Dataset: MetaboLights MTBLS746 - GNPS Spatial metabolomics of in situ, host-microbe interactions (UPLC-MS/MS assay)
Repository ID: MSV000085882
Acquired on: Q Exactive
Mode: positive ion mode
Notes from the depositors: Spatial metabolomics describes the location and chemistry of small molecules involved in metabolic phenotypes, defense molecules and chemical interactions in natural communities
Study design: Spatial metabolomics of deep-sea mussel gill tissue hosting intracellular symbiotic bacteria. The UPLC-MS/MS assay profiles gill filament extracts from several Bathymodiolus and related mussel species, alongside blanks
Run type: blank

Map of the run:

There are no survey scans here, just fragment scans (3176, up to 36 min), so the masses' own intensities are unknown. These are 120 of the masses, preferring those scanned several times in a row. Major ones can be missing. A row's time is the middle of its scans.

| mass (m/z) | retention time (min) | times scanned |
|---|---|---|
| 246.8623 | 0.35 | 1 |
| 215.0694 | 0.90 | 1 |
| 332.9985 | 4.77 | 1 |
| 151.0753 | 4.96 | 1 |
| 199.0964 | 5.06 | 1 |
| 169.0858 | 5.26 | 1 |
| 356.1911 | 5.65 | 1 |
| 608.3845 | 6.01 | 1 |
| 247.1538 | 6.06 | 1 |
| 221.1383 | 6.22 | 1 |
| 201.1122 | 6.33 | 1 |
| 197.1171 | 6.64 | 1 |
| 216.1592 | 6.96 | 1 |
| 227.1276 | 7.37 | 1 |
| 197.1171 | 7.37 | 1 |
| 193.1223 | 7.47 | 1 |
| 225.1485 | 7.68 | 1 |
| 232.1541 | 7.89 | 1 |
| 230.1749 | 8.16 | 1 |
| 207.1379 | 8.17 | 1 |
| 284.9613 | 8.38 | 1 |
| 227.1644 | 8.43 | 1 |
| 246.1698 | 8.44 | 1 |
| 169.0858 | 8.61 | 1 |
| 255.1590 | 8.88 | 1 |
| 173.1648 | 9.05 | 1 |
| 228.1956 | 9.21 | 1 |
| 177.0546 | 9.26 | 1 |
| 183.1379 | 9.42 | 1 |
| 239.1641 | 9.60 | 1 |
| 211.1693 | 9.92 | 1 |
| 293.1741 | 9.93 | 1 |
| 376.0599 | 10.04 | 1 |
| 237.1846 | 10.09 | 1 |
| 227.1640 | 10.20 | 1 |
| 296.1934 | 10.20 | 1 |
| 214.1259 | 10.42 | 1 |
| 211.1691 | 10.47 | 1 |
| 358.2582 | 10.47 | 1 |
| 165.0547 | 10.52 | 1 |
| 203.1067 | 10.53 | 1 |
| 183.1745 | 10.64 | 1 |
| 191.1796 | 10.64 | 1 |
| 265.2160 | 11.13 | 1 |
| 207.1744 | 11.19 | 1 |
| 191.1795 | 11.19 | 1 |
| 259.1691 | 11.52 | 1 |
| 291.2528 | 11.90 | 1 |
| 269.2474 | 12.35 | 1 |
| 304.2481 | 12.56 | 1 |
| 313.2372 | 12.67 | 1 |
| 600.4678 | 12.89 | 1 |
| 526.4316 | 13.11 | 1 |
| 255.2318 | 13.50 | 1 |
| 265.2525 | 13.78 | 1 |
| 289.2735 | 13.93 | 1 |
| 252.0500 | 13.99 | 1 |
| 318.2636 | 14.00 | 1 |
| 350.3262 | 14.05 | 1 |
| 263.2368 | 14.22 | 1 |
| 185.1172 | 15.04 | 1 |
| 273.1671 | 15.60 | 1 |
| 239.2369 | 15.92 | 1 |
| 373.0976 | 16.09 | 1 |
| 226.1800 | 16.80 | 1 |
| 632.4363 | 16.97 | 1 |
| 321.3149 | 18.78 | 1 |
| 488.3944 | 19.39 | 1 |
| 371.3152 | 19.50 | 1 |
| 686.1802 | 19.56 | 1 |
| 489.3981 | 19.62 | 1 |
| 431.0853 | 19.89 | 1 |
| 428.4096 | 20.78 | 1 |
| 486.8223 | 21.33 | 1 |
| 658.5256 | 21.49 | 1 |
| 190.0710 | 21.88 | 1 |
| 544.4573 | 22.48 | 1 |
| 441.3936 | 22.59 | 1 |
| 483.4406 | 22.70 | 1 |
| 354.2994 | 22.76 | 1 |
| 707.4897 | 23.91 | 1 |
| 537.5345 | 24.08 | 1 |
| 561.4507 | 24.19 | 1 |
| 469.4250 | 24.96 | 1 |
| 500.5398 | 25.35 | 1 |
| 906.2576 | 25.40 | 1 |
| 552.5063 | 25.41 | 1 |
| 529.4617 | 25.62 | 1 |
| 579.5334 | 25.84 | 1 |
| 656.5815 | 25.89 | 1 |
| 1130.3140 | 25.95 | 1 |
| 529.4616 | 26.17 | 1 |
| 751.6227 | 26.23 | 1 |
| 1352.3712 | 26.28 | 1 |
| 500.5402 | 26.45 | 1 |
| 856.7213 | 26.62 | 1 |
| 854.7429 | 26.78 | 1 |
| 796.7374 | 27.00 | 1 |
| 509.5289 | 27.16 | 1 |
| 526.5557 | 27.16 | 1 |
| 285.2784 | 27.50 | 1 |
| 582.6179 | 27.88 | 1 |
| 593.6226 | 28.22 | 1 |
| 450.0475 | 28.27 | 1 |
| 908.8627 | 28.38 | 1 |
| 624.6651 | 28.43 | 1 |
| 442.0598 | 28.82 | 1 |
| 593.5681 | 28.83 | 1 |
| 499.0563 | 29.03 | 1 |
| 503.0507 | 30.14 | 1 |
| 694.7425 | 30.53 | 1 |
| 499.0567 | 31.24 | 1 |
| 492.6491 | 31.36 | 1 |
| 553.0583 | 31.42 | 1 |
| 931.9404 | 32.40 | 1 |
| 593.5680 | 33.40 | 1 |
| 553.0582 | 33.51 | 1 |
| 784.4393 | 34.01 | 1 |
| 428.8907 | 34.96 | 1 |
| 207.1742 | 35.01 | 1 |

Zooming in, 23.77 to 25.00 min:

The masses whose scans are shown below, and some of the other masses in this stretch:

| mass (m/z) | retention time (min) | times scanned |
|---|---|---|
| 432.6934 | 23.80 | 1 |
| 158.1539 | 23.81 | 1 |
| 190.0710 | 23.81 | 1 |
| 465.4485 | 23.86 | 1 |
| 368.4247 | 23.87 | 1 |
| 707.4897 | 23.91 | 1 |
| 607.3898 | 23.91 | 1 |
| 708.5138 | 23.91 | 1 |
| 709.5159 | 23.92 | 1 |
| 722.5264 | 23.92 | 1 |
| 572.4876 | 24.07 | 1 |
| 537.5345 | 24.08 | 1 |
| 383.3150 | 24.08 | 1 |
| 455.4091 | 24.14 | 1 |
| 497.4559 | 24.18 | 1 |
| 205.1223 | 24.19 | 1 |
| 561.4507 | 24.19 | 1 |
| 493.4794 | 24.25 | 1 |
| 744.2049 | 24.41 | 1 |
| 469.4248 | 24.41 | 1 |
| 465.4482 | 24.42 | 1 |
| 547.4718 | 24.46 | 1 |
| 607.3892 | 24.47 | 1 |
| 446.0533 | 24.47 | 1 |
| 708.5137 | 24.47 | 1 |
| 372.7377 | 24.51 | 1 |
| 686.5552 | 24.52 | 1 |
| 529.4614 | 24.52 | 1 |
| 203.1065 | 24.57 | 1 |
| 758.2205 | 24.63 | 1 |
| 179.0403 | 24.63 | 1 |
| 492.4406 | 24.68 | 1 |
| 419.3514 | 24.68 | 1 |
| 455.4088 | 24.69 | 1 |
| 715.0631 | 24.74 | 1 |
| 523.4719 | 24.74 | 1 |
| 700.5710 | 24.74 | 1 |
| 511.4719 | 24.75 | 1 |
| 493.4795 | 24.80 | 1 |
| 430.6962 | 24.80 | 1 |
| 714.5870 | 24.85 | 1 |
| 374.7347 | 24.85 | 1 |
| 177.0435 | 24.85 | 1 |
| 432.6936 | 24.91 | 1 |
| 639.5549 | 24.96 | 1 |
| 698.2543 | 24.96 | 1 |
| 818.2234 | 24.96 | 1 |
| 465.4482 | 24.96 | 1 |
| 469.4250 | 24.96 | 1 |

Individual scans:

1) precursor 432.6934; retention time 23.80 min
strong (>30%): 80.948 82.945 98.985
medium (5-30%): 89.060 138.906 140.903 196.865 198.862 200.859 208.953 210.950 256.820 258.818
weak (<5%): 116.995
Likely inorganic or metal-containing ion.

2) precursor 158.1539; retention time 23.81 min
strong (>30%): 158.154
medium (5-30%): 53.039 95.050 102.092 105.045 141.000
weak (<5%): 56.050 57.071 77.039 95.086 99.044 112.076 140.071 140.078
Ion C9H20NO+, likely [M+H]+ of C9H19NO; structure open.

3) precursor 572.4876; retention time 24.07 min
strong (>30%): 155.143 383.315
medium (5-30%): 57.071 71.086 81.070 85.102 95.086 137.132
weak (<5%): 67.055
triacylglycerol; TG 30:0; C33H62O6; [M+NH4]+.
Fragment ions:
- 383.315 C23H43O4+ loss of C10H23NO2
- 155.143 C10H19O+
- 137.132 C10H17+
- 95.086 C7H11+
- 85.102 C6H13+
- 81.070 C6H9+
- 71.086 C5H11+
- 67.055 C5H7+
- 57.071 C4H9+

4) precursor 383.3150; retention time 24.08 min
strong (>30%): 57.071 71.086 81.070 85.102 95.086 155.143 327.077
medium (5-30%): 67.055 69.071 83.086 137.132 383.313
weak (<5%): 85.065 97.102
Composition C23H43O4+; not identified further. Class: Glycerolipids.
Fragment ions:
- 383.313 C23H43O4+ (precursor)
- 155.143 C10H19O+
- 137.132 C10H17+
- 95.086 C7H11+
- 85.102 C6H13+
- 83.086 C6H11+
- 81.070 C6H9+
- 71.086 C5H11+
- 69.071 C5H9+
- 67.055 C5H7+
- 57.071 C4H9+

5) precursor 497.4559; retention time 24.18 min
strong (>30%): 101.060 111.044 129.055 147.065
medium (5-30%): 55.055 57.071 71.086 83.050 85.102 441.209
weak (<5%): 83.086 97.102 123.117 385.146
Composition C31H61O4+; not identified further. Class: Fatty Acyls.
Fragment ions:
- 147.065 C6H11O4+
- 129.055 C6H9O3+
- 111.044 C6H7O2+
- 101.060 C5H9O2+
- 97.102 C7H13+
- 85.102 C6H13+
- 83.086 C6H11+
- 83.050 C5H7O+
- 71.086 C5H11+
- 57.071 C4H9+
- 55.055 C4H7+

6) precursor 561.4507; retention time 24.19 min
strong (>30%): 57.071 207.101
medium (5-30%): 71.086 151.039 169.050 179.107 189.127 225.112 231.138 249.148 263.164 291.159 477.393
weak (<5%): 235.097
Composition C35H61O5+; not identified further.
Fragment ions:
- 477.393 C30H53O4+ loss of C5H8O
- 291.159 C17H23O4+
- 263.164 C16H23O3+
- 249.148 C15H21O3+
- 235.097 C13H15O4+
- 231.138 C15H19O2+
- 225.112 C12H17O4+
- 207.101 C12H15O3+
- 189.127 C13H17O+
- 179.107 C11H15O2+
- 169.050 C8H9O4+
- 151.039 C8H7O3+
- 71.086 C5H11+
- 57.071 C4H9+

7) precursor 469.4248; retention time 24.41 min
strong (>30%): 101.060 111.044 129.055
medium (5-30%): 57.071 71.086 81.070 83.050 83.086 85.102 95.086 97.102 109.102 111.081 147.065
Ion C29H57O4+, likely [M+H]+ of C29H56O4; structure open. Class: Fatty Acyls.
Fragment ions:
- 147.065 C6H11O4+
- 129.055 C6H9O3+
- 111.081 C7H11O+
- 111.044 C6H7O2+
- 109.102 C8H13+
- 101.060 C5H9O2+
- 97.102 C7H13+
- 95.086 C7H11+
- 85.102 C6H13+
- 83.086 C6H11+
- 83.050 C5H7O+
- 81.070 C6H9+
- 71.086 C5H11+
- 57.071 C4H9+
Chance of each structure for C29H56O4 [M+H]+:
- 6-oxo-6-tricosoxyhexanoic acid, CCCCCCCCCCCCCCCCCCCCCCCOC(=O)CCCCC(=O)O (10%)
- not listed (90%)

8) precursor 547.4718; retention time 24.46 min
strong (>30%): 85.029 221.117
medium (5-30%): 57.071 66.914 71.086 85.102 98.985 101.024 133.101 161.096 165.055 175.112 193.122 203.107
Composition C35H63O4+; not identified further. Class: Glycerolipids. A better scan would help confirm this.
Fragment ions:
- 221.117 C13H17O3+
- 203.107 C13H15O2+
- 193.122 C12H17O2+
- 175.112 C12H15O+
- 165.055 C9H9O3+
- 161.096 C11H13O+
- 133.101 C10H13+
- 101.024 C4H5O3+
- 85.102 C6H13+
- 85.029 C4H5O2+
- 71.086 C5H11+
- 57.071 C4H9+

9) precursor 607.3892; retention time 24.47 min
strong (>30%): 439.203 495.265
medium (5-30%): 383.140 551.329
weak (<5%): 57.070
Ion C38H56O4P+, likely [M+H]+ of C38H55O4P; structure open. Class: Organic phosphoric acids and derivatives.
Fragment ions:
- 551.329 C34H48O4P+ loss of C4H8
- 495.265 C30H40O4P+ loss of C8H16
- 439.203 C26H32O4P+ loss of C12H24
- 383.140 C22H24O4P+
- 57.070 C4H9+
Chance of each structure for C38H55O4P [M+H]+:
- CC(C)(C)c1ccc(OP(=O)(Oc2ccc(C(C)(C)C)cc2C(C)(C)C)Oc2ccc(C(C)(C)C)cc2C(C)(C)C)cc1 (in silico) (16%)
- (2-tert-butylphenyl) bis(2,4-ditert-butylphenyl) phosphate, CC(C)(C)c1ccc(OP(=O)(Oc2ccccc2C(C)(C)C)Oc2ccc(C(C)(C)C)cc2C(C)(C)C)c(C(C)(C)C)c1 (4%)
- not listed (80%)

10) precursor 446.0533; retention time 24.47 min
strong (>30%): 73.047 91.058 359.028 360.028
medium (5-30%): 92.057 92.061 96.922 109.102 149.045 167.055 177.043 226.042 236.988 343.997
Fragments with one fitting formula: 149.045 C5H9O5+, 109.102 C8H13+.

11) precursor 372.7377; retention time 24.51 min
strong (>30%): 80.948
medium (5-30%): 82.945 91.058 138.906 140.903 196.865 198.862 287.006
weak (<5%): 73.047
Likely inorganic or metal-containing ion.

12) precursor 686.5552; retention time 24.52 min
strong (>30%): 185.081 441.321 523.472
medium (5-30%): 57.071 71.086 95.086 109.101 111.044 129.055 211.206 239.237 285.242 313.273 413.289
Ion formula probably C39H76NO8+.
Fragment ions:
- 523.472 C33H63O4+ loss of C6H13NO4
- 441.321 C25H45O6+
- 413.289 C23H41O6+
- 313.273 C19H37O3+
- 285.242 C17H33O3+
- 239.237 C16H31O+
- 211.206 C14H27O+
- 185.081 C9H13O4+
- 129.055 C6H9O3+
- 111.044 C6H7O2+
- 109.101 C8H13+
- 95.086 C7H11+
- 71.086 C5H11+
- 57.071 C4H9+

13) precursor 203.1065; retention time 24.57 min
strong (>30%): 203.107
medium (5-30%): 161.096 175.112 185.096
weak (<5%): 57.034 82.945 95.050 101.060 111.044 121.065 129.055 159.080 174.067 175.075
Composition C13H15O2+; not identified further.
Fragment ions:
- 203.107 C13H15O2+ (precursor)
- 185.096 C13H13O+ loss of H2O
- 175.112 C12H15O+ loss of CO
- 175.075 C11H11O2+ loss of C2H4
- 161.096 C11H13O+ loss of C2H2O
- 159.080 C11H11O+ loss of C2H4O
- 121.065 C8H9O+ loss of C5H6O
- 111.044 C6H7O2+ loss of C7H8
- 101.060 C5H9O2+ loss of C8H6
- 95.050 C6H7O+ loss of C7H8O
- 57.034 C3H5O+ loss of C10H10O

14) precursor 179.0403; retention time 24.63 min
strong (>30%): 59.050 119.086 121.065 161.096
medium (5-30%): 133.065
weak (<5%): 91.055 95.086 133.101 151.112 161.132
Unknown.

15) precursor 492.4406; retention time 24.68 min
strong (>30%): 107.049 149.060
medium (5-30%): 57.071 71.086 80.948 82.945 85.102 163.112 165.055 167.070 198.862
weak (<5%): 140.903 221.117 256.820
Ion C31H58NO3+, likely [M+NH4]+ of C31H54O3; structure open. Class: Fatty Acyls.
Fragment ions:
- 221.117 C13H17O3+
- 167.070 C9H11O3+
- 165.055 C9H9O3+
- 163.112 C11H15O+
- 149.060 C9H9O2+
- 107.049 C7H7O+
- 85.102 C6H13+
- 71.086 C5H11+
- 57.071 C4H9+
Chance of each structure for C31H54O3 [M+NH4]+:
- octadecyl 3-(3-tert-butyl-4-hydroxyphenyl)propanoate, CCCCCCCCCCCCCCCCCCOC(=O)CCc1ccc(O)c(C(C)(C)C)c1 (15%)
- tetradecyl 3-(3,5-ditert-butyl-4-hydroxyphenyl)propanoate, CCCCCCCCCCCCCCOC(=O)CCc1cc(C(C)(C)C)c(O)c(C(C)(C)C)c1 (15%)
- not listed (70%)

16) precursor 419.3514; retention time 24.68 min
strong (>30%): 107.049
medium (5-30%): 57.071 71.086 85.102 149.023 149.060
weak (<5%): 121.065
Composition C27H47O3+; not identified further. Class: Fatty Acyls.
Fragment ions:
- 149.060 C9H9O2+
- 107.049 C7H7O+
- 85.102 C6H13+
- 71.086 C5H11+
- 57.071 C4H9+

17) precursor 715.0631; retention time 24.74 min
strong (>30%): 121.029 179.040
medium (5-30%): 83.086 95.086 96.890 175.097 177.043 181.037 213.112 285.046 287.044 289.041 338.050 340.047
Fragments with one fitting formula: 95.086 C7H11+, 83.086 C6H11+.

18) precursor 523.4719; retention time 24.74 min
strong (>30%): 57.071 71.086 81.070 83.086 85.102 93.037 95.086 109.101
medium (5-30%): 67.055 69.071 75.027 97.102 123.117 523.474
Ion C33H63O4+, likely [M+H-H2O]+ of C33H64O5; structure open. Class: Glycerolipids.
Fragment ions:
- 523.474 C33H63O4+ (precursor)
- 123.117 C9H15+
- 109.101 C8H13+
- 97.102 C7H13+
- 95.086 C7H11+
- 85.102 C6H13+
- 83.086 C6H11+
- 81.070 C6H9+
- 71.086 C5H11+
- 69.071 C5H9+
- 67.055 C5H7+
- 57.071 C4H9+

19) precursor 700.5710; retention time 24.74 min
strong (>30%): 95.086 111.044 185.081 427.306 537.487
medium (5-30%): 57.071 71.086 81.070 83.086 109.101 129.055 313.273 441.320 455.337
Ion formula probably C40H78NO8+.
Fragment ions:
- 537.487 C34H65O4+ loss of C6H13NO4
- 455.337 C26H47O6+
- 427.306 C24H43O6+
- 185.081 C9H13O4+
- 129.055 C6H9O3+
- 111.044 C6H7O2+
- 109.101 C8H13+
- 95.086 C7H11+
- 83.086 C6H11+
- 81.070 C6H9+
- 71.086 C5H11+
- 57.071 C4H9+

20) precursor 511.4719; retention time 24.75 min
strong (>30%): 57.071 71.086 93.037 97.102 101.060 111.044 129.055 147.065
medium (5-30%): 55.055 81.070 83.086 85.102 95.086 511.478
Composition C32H63O4+; not identified further. Class: Fatty Acyls.
Fragment ions:
- 511.478 C32H63O4+ (precursor)
- 147.065 C6H11O4+
- 129.055 C6H9O3+
- 111.044 C6H7O2+
- 101.060 C5H9O2+
- 97.102 C7H13+
- 95.086 C7H11+
- 85.102 C6H13+
- 83.086 C6H11+
- 81.070 C6H9+
- 71.086 C5H11+
- 57.071 C4H9+
- 55.055 C4H7+

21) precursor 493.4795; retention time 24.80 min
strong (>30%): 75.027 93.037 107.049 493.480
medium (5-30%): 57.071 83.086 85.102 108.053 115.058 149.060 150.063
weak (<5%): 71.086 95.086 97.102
Fragments with one fitting formula: 107.049 C7H7O+, 85.102 C6H13+, 83.086 C6H11+, 57.071 C4H9+.

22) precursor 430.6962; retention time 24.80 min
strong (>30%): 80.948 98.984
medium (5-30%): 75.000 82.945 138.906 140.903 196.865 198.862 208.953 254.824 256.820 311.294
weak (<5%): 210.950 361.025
Likely inorganic or metal-containing ion.

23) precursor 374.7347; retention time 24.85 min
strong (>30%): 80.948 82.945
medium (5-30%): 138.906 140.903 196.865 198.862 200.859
Likely inorganic or metal-containing ion.

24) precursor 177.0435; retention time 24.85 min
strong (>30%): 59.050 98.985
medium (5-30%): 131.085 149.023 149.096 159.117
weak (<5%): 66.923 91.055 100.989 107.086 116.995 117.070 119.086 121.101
Fragments with one fitting formula: 59.050 C3H7O+.

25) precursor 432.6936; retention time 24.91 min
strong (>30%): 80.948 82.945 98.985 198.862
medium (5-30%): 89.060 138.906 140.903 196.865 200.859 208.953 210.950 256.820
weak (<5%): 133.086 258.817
Likely inorganic or metal-containing ion.

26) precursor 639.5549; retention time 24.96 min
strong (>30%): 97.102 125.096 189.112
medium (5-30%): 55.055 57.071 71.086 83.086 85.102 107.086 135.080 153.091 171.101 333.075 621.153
Ion formula probably C39H75O6+.
Fragment ions:
- 189.112 C9H17O4+
- 171.101 C9H15O3+
- 153.091 C9H13O2+
- 135.080 C9H11O+
- 125.096 C8H13O+
- 107.086 C8H11+
- 97.102 C7H13+
- 85.102 C6H13+
- 83.086 C6H11+
- 71.086 C5H11+
- 57.071 C4H9+
- 55.055 C4H7+
Chance of each structure for C39H74O6 [M+H]+:
- 2-octadecanoyloxycarbonyloxyethyl octadecanoate, CCCCCCCCCCCCCCCCCC(=O)OCCOC(=O)OC(=O)CCCCCCCCCCCCCCCCC (7%)
- not listed (93%)

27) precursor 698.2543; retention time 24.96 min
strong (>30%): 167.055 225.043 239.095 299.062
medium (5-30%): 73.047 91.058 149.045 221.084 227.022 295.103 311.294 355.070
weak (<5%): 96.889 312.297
Likely siloxane background ion.

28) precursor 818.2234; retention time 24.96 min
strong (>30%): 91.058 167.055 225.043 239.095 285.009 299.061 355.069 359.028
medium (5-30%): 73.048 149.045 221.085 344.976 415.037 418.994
Likely siloxane background ion.

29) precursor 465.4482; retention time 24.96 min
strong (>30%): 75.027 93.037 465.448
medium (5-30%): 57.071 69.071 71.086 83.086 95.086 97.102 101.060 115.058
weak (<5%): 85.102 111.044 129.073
Fragments with one fitting formula: 111.044 C6H7O2+, 101.060 C5H9O2+, 97.102 C7H13+, 95.086 C7H11+, 83.086 C6H11+, 71.086 C5H11+, 69.071 C5H9+, 57.071 C4H9+.

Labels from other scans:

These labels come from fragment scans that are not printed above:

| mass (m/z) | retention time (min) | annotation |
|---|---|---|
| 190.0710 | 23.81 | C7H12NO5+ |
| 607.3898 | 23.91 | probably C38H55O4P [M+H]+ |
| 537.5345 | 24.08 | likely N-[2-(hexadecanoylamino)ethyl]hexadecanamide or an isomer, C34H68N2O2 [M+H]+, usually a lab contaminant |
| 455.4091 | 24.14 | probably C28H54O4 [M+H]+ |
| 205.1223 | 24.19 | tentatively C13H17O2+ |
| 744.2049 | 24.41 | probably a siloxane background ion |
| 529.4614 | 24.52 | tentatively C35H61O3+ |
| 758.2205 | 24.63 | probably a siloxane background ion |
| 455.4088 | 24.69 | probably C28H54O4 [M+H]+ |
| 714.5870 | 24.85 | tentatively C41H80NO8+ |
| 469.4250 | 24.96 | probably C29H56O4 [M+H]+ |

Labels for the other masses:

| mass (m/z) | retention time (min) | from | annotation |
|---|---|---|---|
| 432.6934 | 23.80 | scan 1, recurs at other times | probably an inorganic or metal-containing ion (perhaps background, or a peak's tail) |
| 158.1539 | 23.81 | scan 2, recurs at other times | probably C9H19NO [M+H]+ (perhaps background, or a peak's tail) |
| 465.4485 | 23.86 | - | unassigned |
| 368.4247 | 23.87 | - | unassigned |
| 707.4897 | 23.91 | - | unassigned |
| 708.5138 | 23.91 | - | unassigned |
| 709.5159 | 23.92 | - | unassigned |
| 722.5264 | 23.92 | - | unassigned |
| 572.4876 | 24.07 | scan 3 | TG 30:0, C33H62O6 [M+NH4]+ |
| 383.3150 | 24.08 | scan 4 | C23H43O4+ |
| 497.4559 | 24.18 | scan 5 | C31H61O4+ |
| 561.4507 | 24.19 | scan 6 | C35H61O5+ |
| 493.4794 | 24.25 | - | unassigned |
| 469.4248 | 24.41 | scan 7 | probably C29H56O4 [M+H]+ |
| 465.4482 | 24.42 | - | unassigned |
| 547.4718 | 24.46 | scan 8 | probably C35H63O4+ |
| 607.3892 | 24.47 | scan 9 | probably C38H55O4P [M+H]+ |
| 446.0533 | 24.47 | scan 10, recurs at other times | unassigned (perhaps background, or a peak's tail) |
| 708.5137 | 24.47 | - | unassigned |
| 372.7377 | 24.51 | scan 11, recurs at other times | probably an inorganic or metal-containing ion (perhaps background, or a peak's tail) |
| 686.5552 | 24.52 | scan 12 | tentatively C39H76NO8+ |
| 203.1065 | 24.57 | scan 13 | C13H15O2+ |
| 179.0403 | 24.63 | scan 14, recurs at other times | unassigned (perhaps background, or a peak's tail) |
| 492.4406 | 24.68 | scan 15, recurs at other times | probably C31H54O3 [M+NH4]+ (perhaps background, or a peak's tail) |
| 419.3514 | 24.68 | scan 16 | C27H47O3+ |
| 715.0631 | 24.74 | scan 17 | unassigned |
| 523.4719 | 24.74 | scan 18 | probably C33H64O5 [M+H-H2O]+ |
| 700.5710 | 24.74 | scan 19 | tentatively C40H78NO8+ |
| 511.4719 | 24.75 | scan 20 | C32H63O4+ |
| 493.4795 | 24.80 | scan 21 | unassigned |
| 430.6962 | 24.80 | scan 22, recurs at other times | probably an inorganic or metal-containing ion (perhaps background, or a peak's tail) |
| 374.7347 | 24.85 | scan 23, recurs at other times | probably an inorganic or metal-containing ion (perhaps background, or a peak's tail) |
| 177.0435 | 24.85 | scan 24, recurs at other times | unassigned (perhaps background, or a peak's tail) |
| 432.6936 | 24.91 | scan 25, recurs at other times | probably an inorganic or metal-containing ion (perhaps background, or a peak's tail) |
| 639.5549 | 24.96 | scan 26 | tentatively C39H75O6+ |
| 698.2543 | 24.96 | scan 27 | probably a siloxane background ion |
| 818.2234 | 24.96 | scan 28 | probably a siloxane background ion |
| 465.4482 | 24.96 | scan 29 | unassigned |